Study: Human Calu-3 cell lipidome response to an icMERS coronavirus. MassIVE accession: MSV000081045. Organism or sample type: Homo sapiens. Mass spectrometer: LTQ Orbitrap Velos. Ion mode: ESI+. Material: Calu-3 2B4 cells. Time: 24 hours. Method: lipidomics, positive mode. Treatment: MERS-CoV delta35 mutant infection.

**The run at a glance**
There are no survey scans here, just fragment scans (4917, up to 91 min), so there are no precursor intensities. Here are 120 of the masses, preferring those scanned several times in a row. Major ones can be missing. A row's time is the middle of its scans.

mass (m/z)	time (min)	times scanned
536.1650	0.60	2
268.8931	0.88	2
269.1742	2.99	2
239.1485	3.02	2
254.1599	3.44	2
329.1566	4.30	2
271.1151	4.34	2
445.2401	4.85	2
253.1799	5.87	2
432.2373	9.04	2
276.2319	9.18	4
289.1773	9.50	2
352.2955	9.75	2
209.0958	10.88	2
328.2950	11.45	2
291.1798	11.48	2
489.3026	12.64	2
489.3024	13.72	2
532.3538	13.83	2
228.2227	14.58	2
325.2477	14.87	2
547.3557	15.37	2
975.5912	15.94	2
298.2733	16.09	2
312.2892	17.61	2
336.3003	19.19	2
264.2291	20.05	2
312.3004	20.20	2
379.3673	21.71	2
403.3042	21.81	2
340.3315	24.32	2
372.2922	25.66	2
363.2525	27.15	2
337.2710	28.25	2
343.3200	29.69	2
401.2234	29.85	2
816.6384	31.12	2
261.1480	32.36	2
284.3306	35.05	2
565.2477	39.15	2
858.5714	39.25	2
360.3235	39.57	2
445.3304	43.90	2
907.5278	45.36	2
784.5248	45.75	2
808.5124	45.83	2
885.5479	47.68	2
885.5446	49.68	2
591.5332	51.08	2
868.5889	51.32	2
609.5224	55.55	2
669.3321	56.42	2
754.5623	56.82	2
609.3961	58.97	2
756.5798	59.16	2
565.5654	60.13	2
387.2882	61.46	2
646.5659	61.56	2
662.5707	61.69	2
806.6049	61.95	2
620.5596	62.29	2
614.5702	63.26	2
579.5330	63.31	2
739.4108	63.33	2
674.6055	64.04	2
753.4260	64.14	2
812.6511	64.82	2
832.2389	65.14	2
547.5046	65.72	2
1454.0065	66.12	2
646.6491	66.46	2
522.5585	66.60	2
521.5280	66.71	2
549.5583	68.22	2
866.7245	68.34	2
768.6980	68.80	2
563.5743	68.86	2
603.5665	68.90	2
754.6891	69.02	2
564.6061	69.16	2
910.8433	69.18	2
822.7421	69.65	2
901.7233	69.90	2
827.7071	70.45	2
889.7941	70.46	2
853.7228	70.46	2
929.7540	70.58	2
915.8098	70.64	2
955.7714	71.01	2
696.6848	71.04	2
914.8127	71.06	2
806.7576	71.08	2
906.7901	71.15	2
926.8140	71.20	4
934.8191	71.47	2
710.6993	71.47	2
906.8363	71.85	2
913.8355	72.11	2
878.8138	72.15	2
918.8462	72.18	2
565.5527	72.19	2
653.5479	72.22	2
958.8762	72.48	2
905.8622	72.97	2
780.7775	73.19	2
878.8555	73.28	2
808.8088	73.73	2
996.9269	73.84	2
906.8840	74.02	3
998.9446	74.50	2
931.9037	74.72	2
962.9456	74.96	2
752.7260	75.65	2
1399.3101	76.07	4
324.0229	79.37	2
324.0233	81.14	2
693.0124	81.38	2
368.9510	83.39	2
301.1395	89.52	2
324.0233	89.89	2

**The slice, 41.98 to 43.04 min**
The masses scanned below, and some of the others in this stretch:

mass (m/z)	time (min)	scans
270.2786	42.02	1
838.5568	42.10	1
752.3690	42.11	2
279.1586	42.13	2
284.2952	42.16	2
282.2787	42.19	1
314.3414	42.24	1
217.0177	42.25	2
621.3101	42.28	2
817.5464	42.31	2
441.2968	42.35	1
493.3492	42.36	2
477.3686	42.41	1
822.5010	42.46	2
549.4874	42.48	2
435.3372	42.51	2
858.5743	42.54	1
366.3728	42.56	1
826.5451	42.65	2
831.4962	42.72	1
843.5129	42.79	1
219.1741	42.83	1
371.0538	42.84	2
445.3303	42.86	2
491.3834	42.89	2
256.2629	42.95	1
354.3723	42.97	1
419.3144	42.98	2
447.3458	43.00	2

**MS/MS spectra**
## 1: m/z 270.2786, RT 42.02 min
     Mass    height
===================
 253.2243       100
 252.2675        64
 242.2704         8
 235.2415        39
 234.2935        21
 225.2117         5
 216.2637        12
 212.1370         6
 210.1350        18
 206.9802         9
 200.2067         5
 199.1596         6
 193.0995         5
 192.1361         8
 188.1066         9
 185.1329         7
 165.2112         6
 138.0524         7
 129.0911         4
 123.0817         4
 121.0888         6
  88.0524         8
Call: Ion formula probably C17H36NO+. Much of the strong signal is not assigned to this ion.

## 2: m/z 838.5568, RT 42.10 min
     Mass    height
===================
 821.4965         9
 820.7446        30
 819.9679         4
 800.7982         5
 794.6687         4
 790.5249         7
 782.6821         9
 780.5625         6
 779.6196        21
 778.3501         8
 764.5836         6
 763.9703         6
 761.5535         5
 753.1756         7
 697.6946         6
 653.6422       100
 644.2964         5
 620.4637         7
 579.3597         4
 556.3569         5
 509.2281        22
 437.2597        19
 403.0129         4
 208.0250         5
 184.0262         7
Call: Ion formula probably C46H81NO10P+. Much of the strong signal is not assigned to this ion.

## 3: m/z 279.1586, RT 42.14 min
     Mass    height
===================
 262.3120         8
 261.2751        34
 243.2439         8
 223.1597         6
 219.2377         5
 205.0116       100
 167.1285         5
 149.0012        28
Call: The ion is C16H23O4+. A better scan would help confirm this. Much of the strong signal is not assigned to this ion.

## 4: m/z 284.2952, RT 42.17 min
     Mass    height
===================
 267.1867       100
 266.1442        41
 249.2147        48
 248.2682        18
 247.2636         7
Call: Ion formula probably C18H38NO+. A better scan would help confirm this. Much of the strong signal is not assigned to this ion.

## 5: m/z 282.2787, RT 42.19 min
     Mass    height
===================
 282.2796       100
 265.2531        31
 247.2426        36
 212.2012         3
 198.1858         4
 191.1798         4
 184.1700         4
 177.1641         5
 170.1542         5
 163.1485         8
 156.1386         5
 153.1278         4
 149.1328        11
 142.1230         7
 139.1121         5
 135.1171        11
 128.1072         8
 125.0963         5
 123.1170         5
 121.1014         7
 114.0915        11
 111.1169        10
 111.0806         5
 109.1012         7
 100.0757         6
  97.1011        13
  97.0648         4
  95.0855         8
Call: A weak lead: FA 18:1 amide, C18H35NO, [M+H]+.
Peak assignments: 282.2796 C18H36NO+ precursor | 265.2531 C18H33O+ | 247.2426 C18H31+ | 212.2012 C13H26NO+ | 198.1858 C12H24NO+ | 184.1700 C11H22NO+ | 170.1542 C10H20NO+ | 156.1386 C9H18NO+ | 153.1278 C10H17O+ | 149.1328 C11H17+ | 142.1230 C8H16NO+ | 139.1121 C9H15O+ | 135.1171 C10H15+ | 128.1072 C7H14NO+ | 125.0963 C8H13O+ | 123.1170 C9H15+ | 121.1014 C9H13+ | 114.0915 C6H12NO+ | 111.1169 C8H15+ | 111.0806 C7H11O+ | 109.1012 C8H13+ | 100.0757 C5H10NO+ | 97.1011 C7H13+ | 97.0648 C6H9O+ | 95.0855 C7H11+

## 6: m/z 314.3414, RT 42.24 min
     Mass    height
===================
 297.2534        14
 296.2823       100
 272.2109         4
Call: The ion is C20H44NO+. A better scan would help confirm this. Much of the strong signal is not assigned to this ion.

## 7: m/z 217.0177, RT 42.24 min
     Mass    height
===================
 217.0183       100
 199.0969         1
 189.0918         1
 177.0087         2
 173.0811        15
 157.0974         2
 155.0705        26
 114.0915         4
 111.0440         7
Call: No confident match or formula.

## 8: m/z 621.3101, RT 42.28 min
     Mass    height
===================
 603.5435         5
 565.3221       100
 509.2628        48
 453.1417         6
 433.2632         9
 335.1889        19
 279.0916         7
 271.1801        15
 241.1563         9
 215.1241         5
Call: Ion C33H51O7P2+, likely [M+H]+ of C33H50O7P2; structure open. Class: Benzene and substituted derivatives. A better scan would help confirm this.
Ranked candidates for C33H50O7P2 [M+H]+: CC(C)(C)c1ccc(OP2OCC3(CO2)COP(=O)(Oc2ccc(C(C)(C)C)cc2C(C)(C)C)OC3)c(C(C)(C)C)c1 0.29 | CC(C)(C)c1ccc(OP2(=O)OCC3(CO2)COP(=O)(c2ccc(C(C)(C)C)cc2C(C)(C)C)OC3)c(C(C)(C)C)c1 (in silico) 0.03 | other 0.68
Peak assignments: 565.3221 C31H51O5P2+ | 433.2632 C22H43O4P2+ | 279.0916 C11H21O4P2+ | 241.1563 C10H26O4P+

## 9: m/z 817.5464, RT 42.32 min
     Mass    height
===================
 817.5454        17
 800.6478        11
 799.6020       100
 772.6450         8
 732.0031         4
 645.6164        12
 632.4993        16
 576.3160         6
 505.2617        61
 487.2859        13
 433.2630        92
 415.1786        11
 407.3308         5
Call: Ion formula probably C48H73N4O7+. Another ion of the same compound would help confirm this.

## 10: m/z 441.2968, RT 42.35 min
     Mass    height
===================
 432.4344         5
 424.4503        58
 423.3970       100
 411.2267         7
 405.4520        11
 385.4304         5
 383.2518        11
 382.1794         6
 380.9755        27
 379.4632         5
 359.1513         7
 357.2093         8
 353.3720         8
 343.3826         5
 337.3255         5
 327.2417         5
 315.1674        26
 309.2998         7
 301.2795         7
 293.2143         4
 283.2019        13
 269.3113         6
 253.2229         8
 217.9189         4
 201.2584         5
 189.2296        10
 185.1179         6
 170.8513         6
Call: Ion formula probably C26H42NaO4+. A better scan would help confirm this. Much of the strong signal is not assigned to this ion.

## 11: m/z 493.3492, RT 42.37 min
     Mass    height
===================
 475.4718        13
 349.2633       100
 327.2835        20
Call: The ion is C27H50NaO6+. A better scan would help confirm this. Much of the strong signal is not assigned to this ion.

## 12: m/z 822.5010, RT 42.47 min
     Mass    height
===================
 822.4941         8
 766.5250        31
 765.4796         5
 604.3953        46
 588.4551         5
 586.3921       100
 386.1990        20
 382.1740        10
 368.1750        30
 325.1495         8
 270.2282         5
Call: [M+NH4]+ of C44H68O13; best candidate, uncertain: Okadaic acid, C=C1C(O)C2OC3(CCC(C=CC(C)C4CC(C)=CC5(OC(CC(C)(O)C(=O)O)CCC5O)O4)O3)CCC2OC1C(O)CC(C)C1OC2(CCCCO2)CCC1C. A better scan would help confirm this.
Ranked candidates for C44H68O13 [M+NH4]+: Okadaic acid, C=C1C(O)C2OC3(CCC(C=CC(C)C4CC(C)=CC5(OC(CC(C)(O)C(=O)O)CCC5O)O4)O3)CCC2OC1C(O)CC(C)C1OC2(CCCCO2)CCC1C 0.51 | other 0.49
Peak assignments: 822.4941 C44H72NO13+ precursor | 765.4796 C42H69O12+ | 604.3953 C35H56O8+• | 325.1495 C13H25O9+

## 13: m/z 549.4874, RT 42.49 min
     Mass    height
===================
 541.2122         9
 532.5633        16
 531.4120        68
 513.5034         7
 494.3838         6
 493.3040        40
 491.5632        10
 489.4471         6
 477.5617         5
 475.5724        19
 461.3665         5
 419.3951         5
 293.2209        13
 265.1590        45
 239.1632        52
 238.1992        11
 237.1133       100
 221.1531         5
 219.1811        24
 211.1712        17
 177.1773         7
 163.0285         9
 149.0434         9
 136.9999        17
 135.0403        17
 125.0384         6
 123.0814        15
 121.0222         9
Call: The ion is C35H65O4+. A better scan would help confirm this.

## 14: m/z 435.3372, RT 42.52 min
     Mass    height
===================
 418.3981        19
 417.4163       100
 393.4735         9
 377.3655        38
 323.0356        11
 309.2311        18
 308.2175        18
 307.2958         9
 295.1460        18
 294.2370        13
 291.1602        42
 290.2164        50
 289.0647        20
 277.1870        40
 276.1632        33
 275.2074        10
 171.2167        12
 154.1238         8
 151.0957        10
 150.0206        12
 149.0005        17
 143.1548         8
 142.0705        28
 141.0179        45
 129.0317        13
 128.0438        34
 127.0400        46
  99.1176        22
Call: Low-mass fragments fit 143.1548 C8H19N2+, 99.1176 C7H15+.

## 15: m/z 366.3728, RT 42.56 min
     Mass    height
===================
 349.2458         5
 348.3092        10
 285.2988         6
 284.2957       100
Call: Formula candidates: C24H48NO+, score 0.54. Top candidate: [M+H]+ of C24H47NO.

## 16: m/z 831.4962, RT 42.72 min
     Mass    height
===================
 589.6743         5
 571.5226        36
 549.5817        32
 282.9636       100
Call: Probably PI 32:1, C41H77O13P, as [M+Na]+. A better scan would help confirm this.

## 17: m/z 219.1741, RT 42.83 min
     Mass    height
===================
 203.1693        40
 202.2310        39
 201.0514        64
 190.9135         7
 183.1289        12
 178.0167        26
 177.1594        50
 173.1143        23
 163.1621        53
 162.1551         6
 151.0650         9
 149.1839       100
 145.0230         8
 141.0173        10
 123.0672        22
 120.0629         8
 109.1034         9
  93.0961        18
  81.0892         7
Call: Ion formula probably C15H23O+. A better scan would help confirm this. Much of the strong signal is not assigned to this ion.

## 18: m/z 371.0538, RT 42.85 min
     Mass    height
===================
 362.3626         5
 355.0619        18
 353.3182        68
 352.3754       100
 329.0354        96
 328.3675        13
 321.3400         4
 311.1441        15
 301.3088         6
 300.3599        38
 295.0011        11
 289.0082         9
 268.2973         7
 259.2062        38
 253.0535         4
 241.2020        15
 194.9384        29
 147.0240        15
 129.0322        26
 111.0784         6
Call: Likely metal adduct ion. A better scan would help confirm this.

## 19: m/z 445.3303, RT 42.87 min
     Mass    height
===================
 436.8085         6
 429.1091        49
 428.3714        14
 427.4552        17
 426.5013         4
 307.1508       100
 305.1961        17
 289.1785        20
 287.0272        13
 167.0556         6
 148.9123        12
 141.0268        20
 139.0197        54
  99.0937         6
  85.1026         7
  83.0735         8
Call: Ion formula probably C28H45O4+. A better scan would help confirm this. Much of the strong signal is not assigned to this ion.

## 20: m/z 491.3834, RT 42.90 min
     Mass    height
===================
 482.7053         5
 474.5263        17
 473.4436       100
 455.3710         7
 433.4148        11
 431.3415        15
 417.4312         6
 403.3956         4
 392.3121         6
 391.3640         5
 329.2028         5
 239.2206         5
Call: Ion formula probably C29H51N2O4+. A better scan would help confirm this.

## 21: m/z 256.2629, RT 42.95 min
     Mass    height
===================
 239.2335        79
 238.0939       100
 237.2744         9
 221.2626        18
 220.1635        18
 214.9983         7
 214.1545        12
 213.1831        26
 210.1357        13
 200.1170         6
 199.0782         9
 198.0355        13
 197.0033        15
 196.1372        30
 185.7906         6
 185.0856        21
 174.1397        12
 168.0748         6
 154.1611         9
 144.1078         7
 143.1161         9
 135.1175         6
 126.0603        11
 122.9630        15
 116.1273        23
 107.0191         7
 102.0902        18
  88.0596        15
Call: Ion formula probably C16H34NO+. Much of the strong signal is not assigned to this ion.

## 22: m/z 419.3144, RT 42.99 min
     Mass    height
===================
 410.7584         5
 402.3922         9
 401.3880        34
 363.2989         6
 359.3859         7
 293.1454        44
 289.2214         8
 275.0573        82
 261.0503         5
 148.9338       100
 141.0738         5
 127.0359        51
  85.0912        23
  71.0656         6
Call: The ion is C26H43O4+. A better scan would help confirm this. Much of the strong signal is not assigned to this ion.

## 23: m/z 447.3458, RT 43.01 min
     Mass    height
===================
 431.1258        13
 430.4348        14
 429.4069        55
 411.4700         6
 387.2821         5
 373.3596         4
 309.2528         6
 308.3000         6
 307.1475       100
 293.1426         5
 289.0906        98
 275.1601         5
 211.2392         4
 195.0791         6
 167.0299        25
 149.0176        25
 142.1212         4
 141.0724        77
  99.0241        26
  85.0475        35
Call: Ion formula probably C28H47O4+. Much of the strong signal is not assigned to this ion.

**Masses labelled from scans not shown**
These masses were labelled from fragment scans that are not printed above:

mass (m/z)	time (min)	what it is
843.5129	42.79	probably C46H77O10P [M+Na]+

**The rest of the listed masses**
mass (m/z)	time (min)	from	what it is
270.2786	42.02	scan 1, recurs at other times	tentatively C17H36NO+ (the spectrum may be mixed) (perhaps background, or a peak's tail)
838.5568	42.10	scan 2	tentatively C46H81NO10P+ (the spectrum may be mixed)
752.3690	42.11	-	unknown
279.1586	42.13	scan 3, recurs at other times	probably C16H23O4+ (the spectrum may be mixed) (perhaps background, or a peak's tail)
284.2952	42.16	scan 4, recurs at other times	tentatively C18H38NO+ (the spectrum may be mixed) (perhaps background, or a peak's tail)
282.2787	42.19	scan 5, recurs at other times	tentatively FA 18:1 amide, C18H35NO [M+H]+, usually a lab contaminant (perhaps background, or a peak's tail)
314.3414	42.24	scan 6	probably C20H44NO+ (the spectrum may be mixed)
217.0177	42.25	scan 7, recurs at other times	unknown (perhaps background, or a peak's tail)
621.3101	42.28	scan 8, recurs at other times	probably C33H50O7P2 [M+H]+ (perhaps background, or a peak's tail)
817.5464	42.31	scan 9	tentatively C48H73N4O7+
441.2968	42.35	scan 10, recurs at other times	tentatively C26H42NaO4+ (the spectrum may be mixed) (perhaps background, or a peak's tail)
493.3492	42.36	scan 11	probably C27H50NaO6+ (the spectrum may be mixed)
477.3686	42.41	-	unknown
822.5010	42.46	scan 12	tentatively Okadaic acid, C44H68O13 [M+NH4]+
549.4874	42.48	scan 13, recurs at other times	probably C35H65O4+ (perhaps background, or a peak's tail)
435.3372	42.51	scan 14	unknown
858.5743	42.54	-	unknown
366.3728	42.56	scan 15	unknown
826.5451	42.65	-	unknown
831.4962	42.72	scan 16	likely PI 32:1, C41H77O13P [M+Na]+
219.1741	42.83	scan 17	tentatively C15H23O+ (the spectrum may be mixed)
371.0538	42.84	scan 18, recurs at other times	probably a metal adduct ion (perhaps background, or a peak's tail)
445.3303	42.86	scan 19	tentatively C28H45O4+ (the spectrum may be mixed)
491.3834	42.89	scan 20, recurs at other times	tentatively C29H51N2O4+ (perhaps background, or a peak's tail)
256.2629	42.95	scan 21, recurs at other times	tentatively C16H34NO+ (the spectrum may be mixed) (perhaps background, or a peak's tail)
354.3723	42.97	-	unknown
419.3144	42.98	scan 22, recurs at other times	probably C26H43O4+ (the spectrum may be mixed) (perhaps background, or a peak's tail)
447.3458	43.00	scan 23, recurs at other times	tentatively C28H47O4+ (the spectrum may be mixed) (perhaps background, or a peak's tail)